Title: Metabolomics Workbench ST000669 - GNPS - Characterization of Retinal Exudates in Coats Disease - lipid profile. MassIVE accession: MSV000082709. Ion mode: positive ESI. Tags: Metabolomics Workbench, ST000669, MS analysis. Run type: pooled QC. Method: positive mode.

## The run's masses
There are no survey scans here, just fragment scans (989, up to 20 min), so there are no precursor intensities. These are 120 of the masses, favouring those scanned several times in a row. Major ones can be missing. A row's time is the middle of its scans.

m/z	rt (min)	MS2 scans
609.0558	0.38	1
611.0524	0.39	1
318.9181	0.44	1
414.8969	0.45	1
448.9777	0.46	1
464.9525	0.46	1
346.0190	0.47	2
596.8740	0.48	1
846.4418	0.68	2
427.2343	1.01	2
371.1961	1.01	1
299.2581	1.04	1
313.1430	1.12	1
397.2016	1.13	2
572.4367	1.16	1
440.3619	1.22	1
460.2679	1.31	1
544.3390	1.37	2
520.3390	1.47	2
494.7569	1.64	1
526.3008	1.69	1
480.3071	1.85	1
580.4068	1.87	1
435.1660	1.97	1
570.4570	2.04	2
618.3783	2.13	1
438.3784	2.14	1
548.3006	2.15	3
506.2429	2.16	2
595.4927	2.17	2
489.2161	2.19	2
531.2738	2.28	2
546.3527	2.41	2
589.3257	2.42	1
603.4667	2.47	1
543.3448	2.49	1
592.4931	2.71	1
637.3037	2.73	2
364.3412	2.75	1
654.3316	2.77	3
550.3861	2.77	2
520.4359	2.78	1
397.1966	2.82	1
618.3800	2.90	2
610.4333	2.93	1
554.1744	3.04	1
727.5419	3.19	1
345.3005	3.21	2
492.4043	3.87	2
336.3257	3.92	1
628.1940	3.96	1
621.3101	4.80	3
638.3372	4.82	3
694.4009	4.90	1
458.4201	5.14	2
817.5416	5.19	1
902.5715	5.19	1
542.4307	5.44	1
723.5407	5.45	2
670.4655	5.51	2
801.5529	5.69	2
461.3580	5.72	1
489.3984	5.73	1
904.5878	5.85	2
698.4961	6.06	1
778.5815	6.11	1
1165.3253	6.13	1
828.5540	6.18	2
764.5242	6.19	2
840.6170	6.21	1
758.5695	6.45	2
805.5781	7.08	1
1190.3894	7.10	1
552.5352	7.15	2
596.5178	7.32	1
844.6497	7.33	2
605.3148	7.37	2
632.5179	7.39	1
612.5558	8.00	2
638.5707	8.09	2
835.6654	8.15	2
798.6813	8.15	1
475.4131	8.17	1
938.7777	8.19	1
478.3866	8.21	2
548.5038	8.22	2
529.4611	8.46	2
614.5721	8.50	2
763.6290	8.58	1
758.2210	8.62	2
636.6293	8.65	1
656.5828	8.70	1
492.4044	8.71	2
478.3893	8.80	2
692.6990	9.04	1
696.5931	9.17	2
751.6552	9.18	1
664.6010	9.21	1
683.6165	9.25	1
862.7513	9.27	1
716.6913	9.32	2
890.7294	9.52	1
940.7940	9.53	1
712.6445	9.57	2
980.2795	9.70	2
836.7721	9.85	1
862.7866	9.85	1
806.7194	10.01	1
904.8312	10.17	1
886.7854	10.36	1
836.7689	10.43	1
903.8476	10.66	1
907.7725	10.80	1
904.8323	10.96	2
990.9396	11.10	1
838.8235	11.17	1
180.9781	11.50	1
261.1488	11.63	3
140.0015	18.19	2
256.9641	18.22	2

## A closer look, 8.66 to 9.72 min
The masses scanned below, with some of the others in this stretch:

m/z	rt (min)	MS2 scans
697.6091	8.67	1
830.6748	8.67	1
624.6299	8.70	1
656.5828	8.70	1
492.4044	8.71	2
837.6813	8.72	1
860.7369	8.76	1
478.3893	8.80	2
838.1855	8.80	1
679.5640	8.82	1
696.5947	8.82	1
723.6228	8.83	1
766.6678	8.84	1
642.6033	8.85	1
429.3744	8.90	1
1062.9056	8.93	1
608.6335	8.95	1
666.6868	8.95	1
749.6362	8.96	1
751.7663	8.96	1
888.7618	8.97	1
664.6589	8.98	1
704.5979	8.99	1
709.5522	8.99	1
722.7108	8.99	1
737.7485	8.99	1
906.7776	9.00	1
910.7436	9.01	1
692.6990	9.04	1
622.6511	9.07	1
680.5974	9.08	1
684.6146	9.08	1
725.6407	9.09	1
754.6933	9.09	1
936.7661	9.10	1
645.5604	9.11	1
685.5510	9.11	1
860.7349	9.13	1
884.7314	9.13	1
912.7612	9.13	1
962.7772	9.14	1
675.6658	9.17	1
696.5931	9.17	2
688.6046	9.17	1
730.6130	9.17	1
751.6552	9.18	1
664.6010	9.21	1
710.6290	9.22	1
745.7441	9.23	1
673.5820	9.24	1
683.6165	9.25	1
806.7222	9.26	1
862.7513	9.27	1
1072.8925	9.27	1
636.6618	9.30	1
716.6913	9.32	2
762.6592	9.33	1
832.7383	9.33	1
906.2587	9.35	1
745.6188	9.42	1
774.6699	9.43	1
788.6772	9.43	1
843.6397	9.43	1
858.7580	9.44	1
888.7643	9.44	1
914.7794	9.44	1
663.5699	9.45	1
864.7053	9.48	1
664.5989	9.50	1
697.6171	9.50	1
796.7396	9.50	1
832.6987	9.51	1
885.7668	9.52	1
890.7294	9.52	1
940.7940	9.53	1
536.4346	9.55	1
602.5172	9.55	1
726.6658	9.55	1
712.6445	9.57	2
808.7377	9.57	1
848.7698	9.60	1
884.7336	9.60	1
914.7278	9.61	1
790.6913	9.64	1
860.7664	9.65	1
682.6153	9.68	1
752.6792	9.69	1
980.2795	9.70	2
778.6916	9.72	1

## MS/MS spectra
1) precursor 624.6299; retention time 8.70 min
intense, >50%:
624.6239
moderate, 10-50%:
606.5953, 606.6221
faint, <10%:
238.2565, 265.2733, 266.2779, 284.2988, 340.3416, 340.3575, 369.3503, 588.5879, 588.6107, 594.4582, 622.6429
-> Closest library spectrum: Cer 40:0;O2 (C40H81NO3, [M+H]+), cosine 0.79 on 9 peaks; too weak to name it. Ranked ion formulas (unconfirmed): C40H82NO3+ 0.95. The first would be C40H81NO3 as [M+H]+. Assuming C40H82NO3+: assigned product ions: 606.6221 C40H80NO2+, 588.6107 C40H78NO+, 340.3575 C22H46NO+. Losses from the precursor: H2O to 606.6221, 2 H2O to 588.6107.

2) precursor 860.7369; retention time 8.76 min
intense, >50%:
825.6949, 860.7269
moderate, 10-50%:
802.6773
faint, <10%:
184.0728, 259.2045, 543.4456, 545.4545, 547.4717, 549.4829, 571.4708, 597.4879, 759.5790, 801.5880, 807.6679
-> Likely formula C53H94O7 ([M+NH4]+, ion C53H98NO7+). Confidence 0.92. Class: Glycerolipids.
Peaks:
- 545.4545 = C35H61O4+
- 547.4717 = C35H63O4+
- 571.4708 = C37H63O4+
- 825.6949 = C53H93O6+ (loss of H2O + NH3)
- 860.7269 = C53H98NO7+ precursor

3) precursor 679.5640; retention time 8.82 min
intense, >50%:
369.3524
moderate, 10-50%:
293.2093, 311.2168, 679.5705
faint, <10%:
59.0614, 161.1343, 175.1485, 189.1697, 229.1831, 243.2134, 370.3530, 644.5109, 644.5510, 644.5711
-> Ion formula probably C45H75O4+. Confidence 0.73. Class: Steroids and steroid derivatives.
Peaks:
- 293.2093 = C18H29O3+
- 369.3524 = C27H45+
- 679.5705 = C45H75O4+ precursor

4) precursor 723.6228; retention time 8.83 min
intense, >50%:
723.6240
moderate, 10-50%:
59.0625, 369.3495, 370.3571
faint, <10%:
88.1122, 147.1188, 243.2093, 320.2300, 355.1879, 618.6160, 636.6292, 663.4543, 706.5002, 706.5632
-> Composition C43H83N2O6+; not identified further. This ion alone may not settle the call. Confidence 0.92.
Peaks:
- 88.1122 = C5H14N+
- 243.2093 = C18H27+
- 618.6160 = C41H80NO2+
- 636.6292 = C41H82NO3+ (loss of C2HNO3)
- 723.6240 = C43H83N2O6+ precursor

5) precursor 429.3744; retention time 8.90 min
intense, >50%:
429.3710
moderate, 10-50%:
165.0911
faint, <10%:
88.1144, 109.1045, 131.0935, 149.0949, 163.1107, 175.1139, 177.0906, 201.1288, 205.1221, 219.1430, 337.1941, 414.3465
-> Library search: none. Ranked ion formulas (unconfirmed): C29H49O2+ 0.43.

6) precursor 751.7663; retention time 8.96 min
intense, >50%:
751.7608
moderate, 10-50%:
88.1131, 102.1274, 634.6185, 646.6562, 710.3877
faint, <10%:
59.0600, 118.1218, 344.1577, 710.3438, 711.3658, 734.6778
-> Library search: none. No confident formula. Fragments with one fitting formula: 102.1274 C6H16N+, 88.1131 C5H14N+, 59.0600 C2H7N2+.

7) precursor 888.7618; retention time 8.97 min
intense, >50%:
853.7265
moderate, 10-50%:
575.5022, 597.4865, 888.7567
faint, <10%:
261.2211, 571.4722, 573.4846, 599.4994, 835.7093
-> Likely formula C55H98O7 ([M+NH4]+, ion C55H102NO7+). Confidence 0.99. Class: Glycerolipids.
Peaks:
- 571.4722 = C37H63O4+
- 573.4846 = C37H65O4+
- 575.5022 = C37H67O4+
- 599.4994 = C39H67O4+
- 853.7265 = C55H97O6+ (loss of H2O + NH3)
- 888.7567 = C55H102NO7+ precursor

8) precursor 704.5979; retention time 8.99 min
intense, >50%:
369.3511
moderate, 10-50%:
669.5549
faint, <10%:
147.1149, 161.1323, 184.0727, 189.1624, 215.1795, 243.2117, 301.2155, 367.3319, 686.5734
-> Lipid CE 20:5;O (C47H74O3, [M+NH4]+); chains and positions are not fixed. Confidence 0.94.
Peaks:
- 301.2155 = C20H29O2+
- 369.3511 = C27H45+

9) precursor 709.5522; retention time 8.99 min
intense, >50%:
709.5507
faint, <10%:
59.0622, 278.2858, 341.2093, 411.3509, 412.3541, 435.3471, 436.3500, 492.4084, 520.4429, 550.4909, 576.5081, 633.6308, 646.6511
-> Comes out with scan 8, and together they fit one molecule, C47H74O3, as [M+NH4]+ there and [M+Na]+ here. That would make the ion C47H74NaO3+.

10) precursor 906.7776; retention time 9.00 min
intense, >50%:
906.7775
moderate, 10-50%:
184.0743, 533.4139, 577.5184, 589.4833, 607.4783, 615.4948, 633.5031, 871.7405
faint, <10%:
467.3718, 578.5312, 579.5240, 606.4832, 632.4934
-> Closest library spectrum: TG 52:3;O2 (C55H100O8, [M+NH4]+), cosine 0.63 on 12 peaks; too weak to name it. No confident formula. Losses from the precursor: H2O + NH3 to 871.7405.

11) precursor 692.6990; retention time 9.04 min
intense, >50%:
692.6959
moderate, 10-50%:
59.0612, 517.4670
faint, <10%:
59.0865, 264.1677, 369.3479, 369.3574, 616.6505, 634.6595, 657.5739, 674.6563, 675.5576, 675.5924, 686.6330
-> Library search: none. No confident formula. Fragments with one fitting formula: 59.0865 C4H11+, 59.0612 C2H7N2+.

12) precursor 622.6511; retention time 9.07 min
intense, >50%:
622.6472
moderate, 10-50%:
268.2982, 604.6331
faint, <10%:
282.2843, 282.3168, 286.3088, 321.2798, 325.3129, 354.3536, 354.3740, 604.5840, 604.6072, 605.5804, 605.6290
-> Ion formula probably C41H84NO2+. A better scan would help confirm this.

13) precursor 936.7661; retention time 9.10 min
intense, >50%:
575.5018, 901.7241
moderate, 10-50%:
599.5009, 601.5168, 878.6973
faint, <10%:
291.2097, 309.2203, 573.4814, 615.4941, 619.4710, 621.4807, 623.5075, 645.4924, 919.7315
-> Ion formula probably C57H103NNaO7+. This ion alone may not settle the call. Confidence 0.88.
Peaks:
- 573.4814 = C35H66NaO4+
- 619.4710 = C39H64NaO4+
- 878.6973 = C54H95NaO7+•
- 919.7315 = C57H100NaO7+ (loss of NH3)

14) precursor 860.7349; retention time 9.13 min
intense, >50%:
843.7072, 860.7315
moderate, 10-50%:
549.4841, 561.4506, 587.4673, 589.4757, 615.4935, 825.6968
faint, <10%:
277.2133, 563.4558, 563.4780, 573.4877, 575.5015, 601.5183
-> Ion formula probably C53H98NO7+.
Peaks:
- 549.4841 = C35H65O4+
- 561.4506 = C35H61O5+
- 563.4558 = C34H61NO5+•
- 573.4877 = C37H65O4+
- 575.5015 = C37H67O4+
- 587.4673 = C37H63O5+
- 601.5183 = C39H69O4+
- 825.6968 = C53H93O6+ (loss of H2O + NH3)
- 843.7072 = C53H95O7+ (loss of NH3)
- 860.7315 = C53H98NO7+ precursor

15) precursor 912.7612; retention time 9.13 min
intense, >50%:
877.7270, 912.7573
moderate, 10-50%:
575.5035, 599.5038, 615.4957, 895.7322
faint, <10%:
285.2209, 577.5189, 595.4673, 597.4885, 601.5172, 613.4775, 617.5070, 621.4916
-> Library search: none. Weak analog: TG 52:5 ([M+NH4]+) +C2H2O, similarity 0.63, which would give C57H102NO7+. No confident formula. Losses from the precursor: NH3 to 895.7322, H2O + NH3 to 877.7270.

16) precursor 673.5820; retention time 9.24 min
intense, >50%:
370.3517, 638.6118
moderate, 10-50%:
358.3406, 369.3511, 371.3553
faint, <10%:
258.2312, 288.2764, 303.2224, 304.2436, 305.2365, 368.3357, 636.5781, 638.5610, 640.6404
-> Ion formula probably C47H75O2+. The selected precursor is its M+2 isotope peak.

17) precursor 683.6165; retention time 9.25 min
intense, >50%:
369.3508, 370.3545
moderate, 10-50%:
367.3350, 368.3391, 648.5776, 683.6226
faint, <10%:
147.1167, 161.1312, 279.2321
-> Ion formula probably C45H80NO3+. The selected precursor is its M+1 isotope peak.

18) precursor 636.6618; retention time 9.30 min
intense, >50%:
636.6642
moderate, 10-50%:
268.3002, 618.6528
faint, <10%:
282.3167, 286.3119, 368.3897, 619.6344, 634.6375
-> [M+H]+ of C42H85NO2; a weak lead is N-[(2S,3R)-3-hydroxyoctadecan-2-yl]tetracosanamide, CCCCCCCCCCCCCCCCCCCCCCCC(=O)NC(C)C(O)CCCCCCCCCCCCCCC or something close to it. Confidence 0.53.
Peaks:
- 268.3002 = C18H38N+
- 286.3119 = C18H40NO+
- 368.3897 = C24H50NO+
- 618.6528 = C42H84NO+ (loss of H2O)
- 619.6344 = C42H83O2+ (loss of NH3)
- 636.6642 = C42H86NO2+ precursor

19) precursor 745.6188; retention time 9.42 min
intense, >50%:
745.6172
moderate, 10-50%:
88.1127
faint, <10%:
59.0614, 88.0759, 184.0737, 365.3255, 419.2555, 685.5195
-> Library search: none. No confident formula. Fragments with one fitting formula: 88.1127 C5H14N+, 59.0614 C2H7N2+.

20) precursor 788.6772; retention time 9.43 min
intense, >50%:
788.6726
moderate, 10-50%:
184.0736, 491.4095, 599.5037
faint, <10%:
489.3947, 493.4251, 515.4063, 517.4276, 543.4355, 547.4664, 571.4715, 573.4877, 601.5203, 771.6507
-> [M+NH4]+ of TG 46:4, C49H86O6 (rule-based lipid annotation).
Peaks:
- 489.3947 = C31H53O4+
- 491.4095 = C31H55O4+
- 493.4251 = C31H57O4+
- 515.4063 = C33H55O4+
- 517.4276 = C33H57O4+
- 571.4715 = C37H63O4+
- 573.4877 = C37H65O4+
- 599.5037 = C39H67O4+
- 601.5203 = C39H69O4+
- 771.6507 = C49H87O6+ (loss of NH3)
- 788.6726 = C49H90NO6+ precursor

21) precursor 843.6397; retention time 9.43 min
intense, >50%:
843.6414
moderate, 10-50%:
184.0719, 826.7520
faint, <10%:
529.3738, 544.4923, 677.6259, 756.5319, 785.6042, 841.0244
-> Ion formula probably C50H88N2O6P+.

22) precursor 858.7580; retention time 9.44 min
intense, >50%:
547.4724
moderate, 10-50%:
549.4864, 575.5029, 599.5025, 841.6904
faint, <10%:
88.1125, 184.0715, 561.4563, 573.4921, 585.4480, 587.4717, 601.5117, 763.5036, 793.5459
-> [M+NH4]+ of TG 51:4, C54H96O6 (rule-based lipid annotation).
Peaks:
- 88.1125 = C5H14N+
- 547.4724 = C35H63O4+
- 549.4864 = C35H65O4+
- 575.5029 = C37H67O4+
- 599.5025 = C39H67O4+

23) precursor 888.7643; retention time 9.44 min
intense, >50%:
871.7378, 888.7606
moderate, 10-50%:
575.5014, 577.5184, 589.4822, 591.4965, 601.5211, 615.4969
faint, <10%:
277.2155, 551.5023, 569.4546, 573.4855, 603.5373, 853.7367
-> Likely formula C55H98O7 ([M+NH4]+, ion C55H102NO7+). Confidence 1.00. Class: Glycerolipids.
Peaks:
- 277.2155 = C18H29O2+
- 551.5023 = C35H67O4+
- 575.5014 = C37H67O4+
- 577.5184 = C37H69O4+
- 589.4822 = C37H65O5+
- 591.4965 = C37H67O5+
- 601.5211 = C39H69O4+
- 603.5373 = C39H71O4+
- 615.4969 = C39H67O5+
- 871.7378 = C55H99O7+ (loss of NH3)
- 888.7606 = C55H102NO7+ precursor

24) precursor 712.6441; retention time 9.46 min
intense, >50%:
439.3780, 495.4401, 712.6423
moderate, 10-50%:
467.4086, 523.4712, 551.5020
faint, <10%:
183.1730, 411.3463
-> [M+NH4]+ of TG 40:0, C43H82O6 (rule-based lipid annotation).
Peaks:
- 411.3463 = C25H47O4+
- 439.3780 = C27H51O4+
- 467.4086 = C29H55O4+
- 495.4401 = C31H59O4+
- 523.4712 = C33H63O4+
- 551.5020 = C35H67O4+
- 712.6423 = C43H86NO6+ precursor

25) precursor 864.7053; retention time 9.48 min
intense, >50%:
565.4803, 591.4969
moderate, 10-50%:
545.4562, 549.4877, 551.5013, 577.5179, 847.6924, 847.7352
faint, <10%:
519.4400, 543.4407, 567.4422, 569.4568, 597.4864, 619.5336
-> Ion formula probably C55H94NO6+.
Peaks:
- 519.4400 = C33H59O4+
- 543.4407 = C35H59O4+
- 545.4562 = C35H61O4+
- 549.4877 = C35H65O4+
- 551.5013 = C35H67O4+
- 565.4803 = C35H65O5+
- 567.4422 = C37H59O4+
- 569.4568 = C37H61O4+
- 577.5179 = C37H69O4+
- 591.4969 = C37H67O5+
- 597.4864 = C39H65O4+

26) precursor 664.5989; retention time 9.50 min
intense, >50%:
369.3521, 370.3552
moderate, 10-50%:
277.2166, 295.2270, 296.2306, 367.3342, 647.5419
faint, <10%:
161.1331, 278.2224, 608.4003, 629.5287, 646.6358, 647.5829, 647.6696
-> Fragments are those of a cholesteryl ester. Mass fits CE 18:3, C45H74O2, as [M+NH4]+.
Peaks:
- 161.1331 = C12H17+
- 277.2166 = C18H29O2+
- 367.3342 = C27H43+
- 369.3521 = C27H45+

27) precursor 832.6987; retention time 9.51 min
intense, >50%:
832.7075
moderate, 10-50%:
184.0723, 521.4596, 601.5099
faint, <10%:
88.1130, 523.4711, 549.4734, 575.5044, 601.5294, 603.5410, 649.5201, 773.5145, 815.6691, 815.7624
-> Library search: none. No confident formula. Losses from the precursor: NH3 to 815.6691. Fragments with one fitting formula: 88.1130 C5H14N+.

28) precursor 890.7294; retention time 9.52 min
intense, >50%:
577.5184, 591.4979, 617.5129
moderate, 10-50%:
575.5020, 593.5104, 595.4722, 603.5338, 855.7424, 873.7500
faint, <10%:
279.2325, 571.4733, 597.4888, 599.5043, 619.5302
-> Ion formula probably C57H96NO6+.
Peaks:
- 571.4733 = C37H63O4+
- 575.5020 = C37H67O4+
- 577.5184 = C37H69O4+
- 591.4979 = C37H67O5+
- 593.5104 = C37H69O5+
- 595.4722 = C39H63O4+
- 597.4888 = C39H65O4+
- 599.5043 = C39H67O4+
- 603.5338 = C39H71O4+
- 617.5129 = C39H69O5+

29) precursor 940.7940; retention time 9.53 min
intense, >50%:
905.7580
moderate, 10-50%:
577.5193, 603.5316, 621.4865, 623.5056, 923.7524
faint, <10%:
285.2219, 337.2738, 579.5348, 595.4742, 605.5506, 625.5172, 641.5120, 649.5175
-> Ion formula probably C59H106NO7+.
Peaks:
- 285.2219 = C20H29O+
- 337.2738 = C21H37O3+
- 577.5193 = C37H69O4+
- 579.5348 = C37H71O4+
- 595.4742 = C39H63O4+
- 603.5316 = C39H71O4+
- 605.5506 = C39H73O4+
- 623.5056 = C41H67O4+
- 625.5172 = C41H69O4+
- 641.5120 = C41H69O5+
- 905.7580 = C59H101O6+ (loss of H2O + NH3)

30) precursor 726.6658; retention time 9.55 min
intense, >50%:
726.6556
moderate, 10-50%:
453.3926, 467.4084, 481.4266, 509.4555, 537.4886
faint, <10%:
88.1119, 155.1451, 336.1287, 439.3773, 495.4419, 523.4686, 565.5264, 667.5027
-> Ion formula probably C44H88NO6+. A better scan would help confirm this. Confidence 0.71.
Peaks:
- 439.3773 = C27H51O4+
- 453.3926 = C28H53O4+
- 467.4084 = C29H55O4+
- 481.4266 = C30H57O4+
- 495.4419 = C31H59O4+
- 509.4555 = C32H61O4+
- 523.4686 = C33H63O4+
- 537.4886 = C34H65O4+
- 726.6556 = C44H88NO6+ precursor

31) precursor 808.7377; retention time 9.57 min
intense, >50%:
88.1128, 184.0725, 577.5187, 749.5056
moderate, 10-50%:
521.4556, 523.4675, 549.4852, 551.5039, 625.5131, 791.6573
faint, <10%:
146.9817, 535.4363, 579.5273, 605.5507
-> Formula only (level 4): ion C50H98NO6+; adduct uncertain.
Peaks:
- 88.1128 = C5H14N+
- 521.4556 = C33H61O4+
- 549.4852 = C35H65O4+
- 551.5039 = C35H67O4+
- 577.5187 = C37H69O4+
- 605.5507 = C39H73O4+

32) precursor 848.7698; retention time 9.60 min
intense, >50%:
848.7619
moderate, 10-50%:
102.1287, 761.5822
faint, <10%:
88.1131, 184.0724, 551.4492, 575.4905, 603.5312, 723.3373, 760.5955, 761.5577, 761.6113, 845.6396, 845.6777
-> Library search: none. No confident formula. Fragments with one fitting formula: 102.1287 C6H16N+, 88.1131 C5H14N+.

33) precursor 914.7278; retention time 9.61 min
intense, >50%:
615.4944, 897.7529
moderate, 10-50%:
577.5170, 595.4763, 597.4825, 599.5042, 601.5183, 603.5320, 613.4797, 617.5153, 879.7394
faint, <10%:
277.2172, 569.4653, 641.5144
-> Ion formula probably C59H96NO6+. Confidence 0.89.
Peaks:
- 277.2172 = C18H29O2+
- 577.5170 = C37H69O4+
- 595.4763 = C42H61NO+•
- 599.5042 = C39H67O4+
- 601.5183 = C39H69O4+
- 603.5320 = C39H71O4+
- 613.4797 = C39H65O5+
- 615.4944 = C39H67O5+
- 617.5153 = C39H69O5+
- 641.5144 = C41H69O5+

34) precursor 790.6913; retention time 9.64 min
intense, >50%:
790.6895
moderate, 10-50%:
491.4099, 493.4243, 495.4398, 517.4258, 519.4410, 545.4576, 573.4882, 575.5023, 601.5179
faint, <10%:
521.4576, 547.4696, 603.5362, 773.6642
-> triacylglycerol; TG 46:3; C49H88O6; [M+NH4]+.
Peaks:
- 491.4099 = C31H55O4+
- 493.4243 = C31H57O4+
- 495.4398 = C31H59O4+
- 517.4258 = C33H57O4+
- 519.4410 = C33H59O4+
- 521.4576 = C33H61O4+
- 545.4576 = C35H61O4+
- 547.4696 = C35H63O4+
- 573.4882 = C37H65O4+
- 575.5023 = C37H67O4+
- 601.5179 = C39H69O4+
- 603.5362 = C39H71O4+
- 773.6642 = C49H89O6+ (loss of NH3)
- 790.6895 = C49H92NO6+ precursor

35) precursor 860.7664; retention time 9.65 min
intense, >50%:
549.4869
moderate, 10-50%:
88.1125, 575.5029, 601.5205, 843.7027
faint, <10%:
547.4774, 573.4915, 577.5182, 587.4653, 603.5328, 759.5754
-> Likely formula C54H98O6 ([M+NH4]+, ion C54H102NO6+). Confidence 0.95. Class: Glycerolipids.
Peaks:
- 549.4869 = C35H65O4+
- 575.5029 = C37H67O4+
- 577.5182 = C37H69O4+
- 601.5205 = C39H69O4+

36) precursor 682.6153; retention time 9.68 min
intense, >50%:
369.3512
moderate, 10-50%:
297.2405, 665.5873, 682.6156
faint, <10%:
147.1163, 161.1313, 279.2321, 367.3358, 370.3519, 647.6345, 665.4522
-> Lipid CE 18:2;O (C45H76O3, [M+NH4]+); chains and positions are not fixed. Confidence 0.98.
Peaks:
- 297.2405 = C18H33O3+
- 369.3512 = C27H45+
- 665.5873 = C45H77O3+ (loss of NH3)
- 682.6156 = C45H80NO3+ precursor

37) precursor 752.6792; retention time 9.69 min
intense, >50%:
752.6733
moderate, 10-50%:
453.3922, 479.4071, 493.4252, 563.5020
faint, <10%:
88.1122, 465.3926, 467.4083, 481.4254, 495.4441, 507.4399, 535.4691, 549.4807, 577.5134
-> Composition C46H90NO6+; not identified further. Confidence 1.00. Class: Glycerolipids.
Peaks:
- 453.3922 = C28H53O4+
- 465.3926 = C29H53O4+
- 467.4083 = C29H55O4+
- 479.4071 = C30H55O4+
- 481.4254 = C30H57O4+
- 493.4252 = C31H57O4+
- 507.4399 = C32H59O4+
- 535.4691 = C34H63O4+
- 563.5020 = C36H67O4+
- 752.6733 = C46H90NO6+ precursor

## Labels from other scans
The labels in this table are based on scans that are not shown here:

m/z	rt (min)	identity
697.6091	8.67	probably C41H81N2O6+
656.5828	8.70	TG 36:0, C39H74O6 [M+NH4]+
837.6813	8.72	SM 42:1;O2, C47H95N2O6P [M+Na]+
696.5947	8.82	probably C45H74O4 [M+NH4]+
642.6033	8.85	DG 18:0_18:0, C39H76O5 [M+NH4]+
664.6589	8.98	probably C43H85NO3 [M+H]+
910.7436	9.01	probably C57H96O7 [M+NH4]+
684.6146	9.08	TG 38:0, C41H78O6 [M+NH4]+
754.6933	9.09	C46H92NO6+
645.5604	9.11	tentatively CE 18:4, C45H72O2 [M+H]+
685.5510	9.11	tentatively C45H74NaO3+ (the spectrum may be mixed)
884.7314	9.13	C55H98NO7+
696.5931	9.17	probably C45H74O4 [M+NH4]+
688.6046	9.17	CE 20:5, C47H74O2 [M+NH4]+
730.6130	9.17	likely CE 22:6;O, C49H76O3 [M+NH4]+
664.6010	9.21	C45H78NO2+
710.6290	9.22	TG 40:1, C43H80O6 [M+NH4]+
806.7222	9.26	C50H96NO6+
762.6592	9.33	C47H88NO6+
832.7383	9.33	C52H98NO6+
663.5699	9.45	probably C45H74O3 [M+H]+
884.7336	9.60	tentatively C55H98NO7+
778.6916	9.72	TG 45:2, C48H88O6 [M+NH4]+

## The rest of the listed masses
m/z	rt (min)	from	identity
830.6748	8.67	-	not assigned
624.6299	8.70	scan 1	not assigned
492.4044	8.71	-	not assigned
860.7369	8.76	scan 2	probably C53H94O7 [M+NH4]+
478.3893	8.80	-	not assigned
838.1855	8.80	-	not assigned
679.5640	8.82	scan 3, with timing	probably [M+H]+ of the molecule that gives 696.5947 (C45H74O4)
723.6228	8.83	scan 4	probably C43H83N2O6+
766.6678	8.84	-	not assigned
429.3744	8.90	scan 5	not assigned
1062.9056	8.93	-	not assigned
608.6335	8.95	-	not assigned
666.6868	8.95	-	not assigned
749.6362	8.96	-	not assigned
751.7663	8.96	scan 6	not assigned
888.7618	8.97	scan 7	probably C55H98O7 [M+NH4]+
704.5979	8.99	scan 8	CE 20:5;O, C47H74O3 [M+NH4]+
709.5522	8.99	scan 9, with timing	probably [M+Na]+ of the molecule that gives 704.5979 (CE 20:5;O)
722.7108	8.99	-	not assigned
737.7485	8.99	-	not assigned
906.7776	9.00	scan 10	not assigned
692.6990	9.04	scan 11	not assigned
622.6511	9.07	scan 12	tentatively C41H84NO2+
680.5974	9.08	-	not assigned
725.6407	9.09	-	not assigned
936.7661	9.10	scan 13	tentatively C57H103NNaO7+
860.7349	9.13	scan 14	tentatively C53H98NO7+
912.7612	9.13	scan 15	not assigned
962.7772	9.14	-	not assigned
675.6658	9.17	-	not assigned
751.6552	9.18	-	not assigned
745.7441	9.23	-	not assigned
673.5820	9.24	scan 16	perhaps an isotope peak of C47H75O2+
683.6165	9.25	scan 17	perhaps an isotope peak of C45H80NO3+
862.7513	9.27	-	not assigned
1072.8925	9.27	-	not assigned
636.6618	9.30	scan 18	tentatively N-[(2S,3R)-3-hydroxyoctadecan-2-yl]tetracosanamide or an isomer, C42H85NO2 [M+H]+
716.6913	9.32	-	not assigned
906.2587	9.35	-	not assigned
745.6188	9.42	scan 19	not assigned
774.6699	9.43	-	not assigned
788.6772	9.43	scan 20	TG 46:4, C49H86O6 [M+NH4]+
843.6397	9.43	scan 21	tentatively C50H88N2O6P+
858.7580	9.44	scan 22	TG 51:4, C54H96O6 [M+NH4]+
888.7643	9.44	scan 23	probably C55H98O7 [M+NH4]+
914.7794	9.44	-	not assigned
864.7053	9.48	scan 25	tentatively C55H94NO6+
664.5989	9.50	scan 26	CE 18:3, C45H74O2 [M+NH4]+
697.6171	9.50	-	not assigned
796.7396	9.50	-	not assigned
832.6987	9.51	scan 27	not assigned
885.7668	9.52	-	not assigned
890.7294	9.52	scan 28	tentatively C57H96NO6+
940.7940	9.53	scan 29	tentatively C59H106NO7+
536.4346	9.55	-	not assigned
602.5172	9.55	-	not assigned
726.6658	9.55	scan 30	tentatively C44H88NO6+
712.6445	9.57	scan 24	TG 40:0, C43H82O6 [M+NH4]+
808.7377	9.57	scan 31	C50H98NO6+
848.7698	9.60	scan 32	not assigned
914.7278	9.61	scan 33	tentatively C59H96NO6+
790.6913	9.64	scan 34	TG 46:3, C49H88O6 [M+NH4]+
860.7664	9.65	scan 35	probably C54H98O6 [M+NH4]+
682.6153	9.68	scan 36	CE 18:2;O, C45H76O3 [M+NH4]+
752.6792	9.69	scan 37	C46H90NO6+
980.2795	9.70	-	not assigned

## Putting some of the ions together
- At 8.82 min, 2 masses probably come from one molecule, C45H74O4: 696.5947 [M+NH4]+ and 679.5640 [M+H]+.
- At 8.99 min, 2 masses probably come from one molecule, CE 20:5;O (C47H74O3): 704.5979 [M+NH4]+ and 709.5522 [M+Na]+.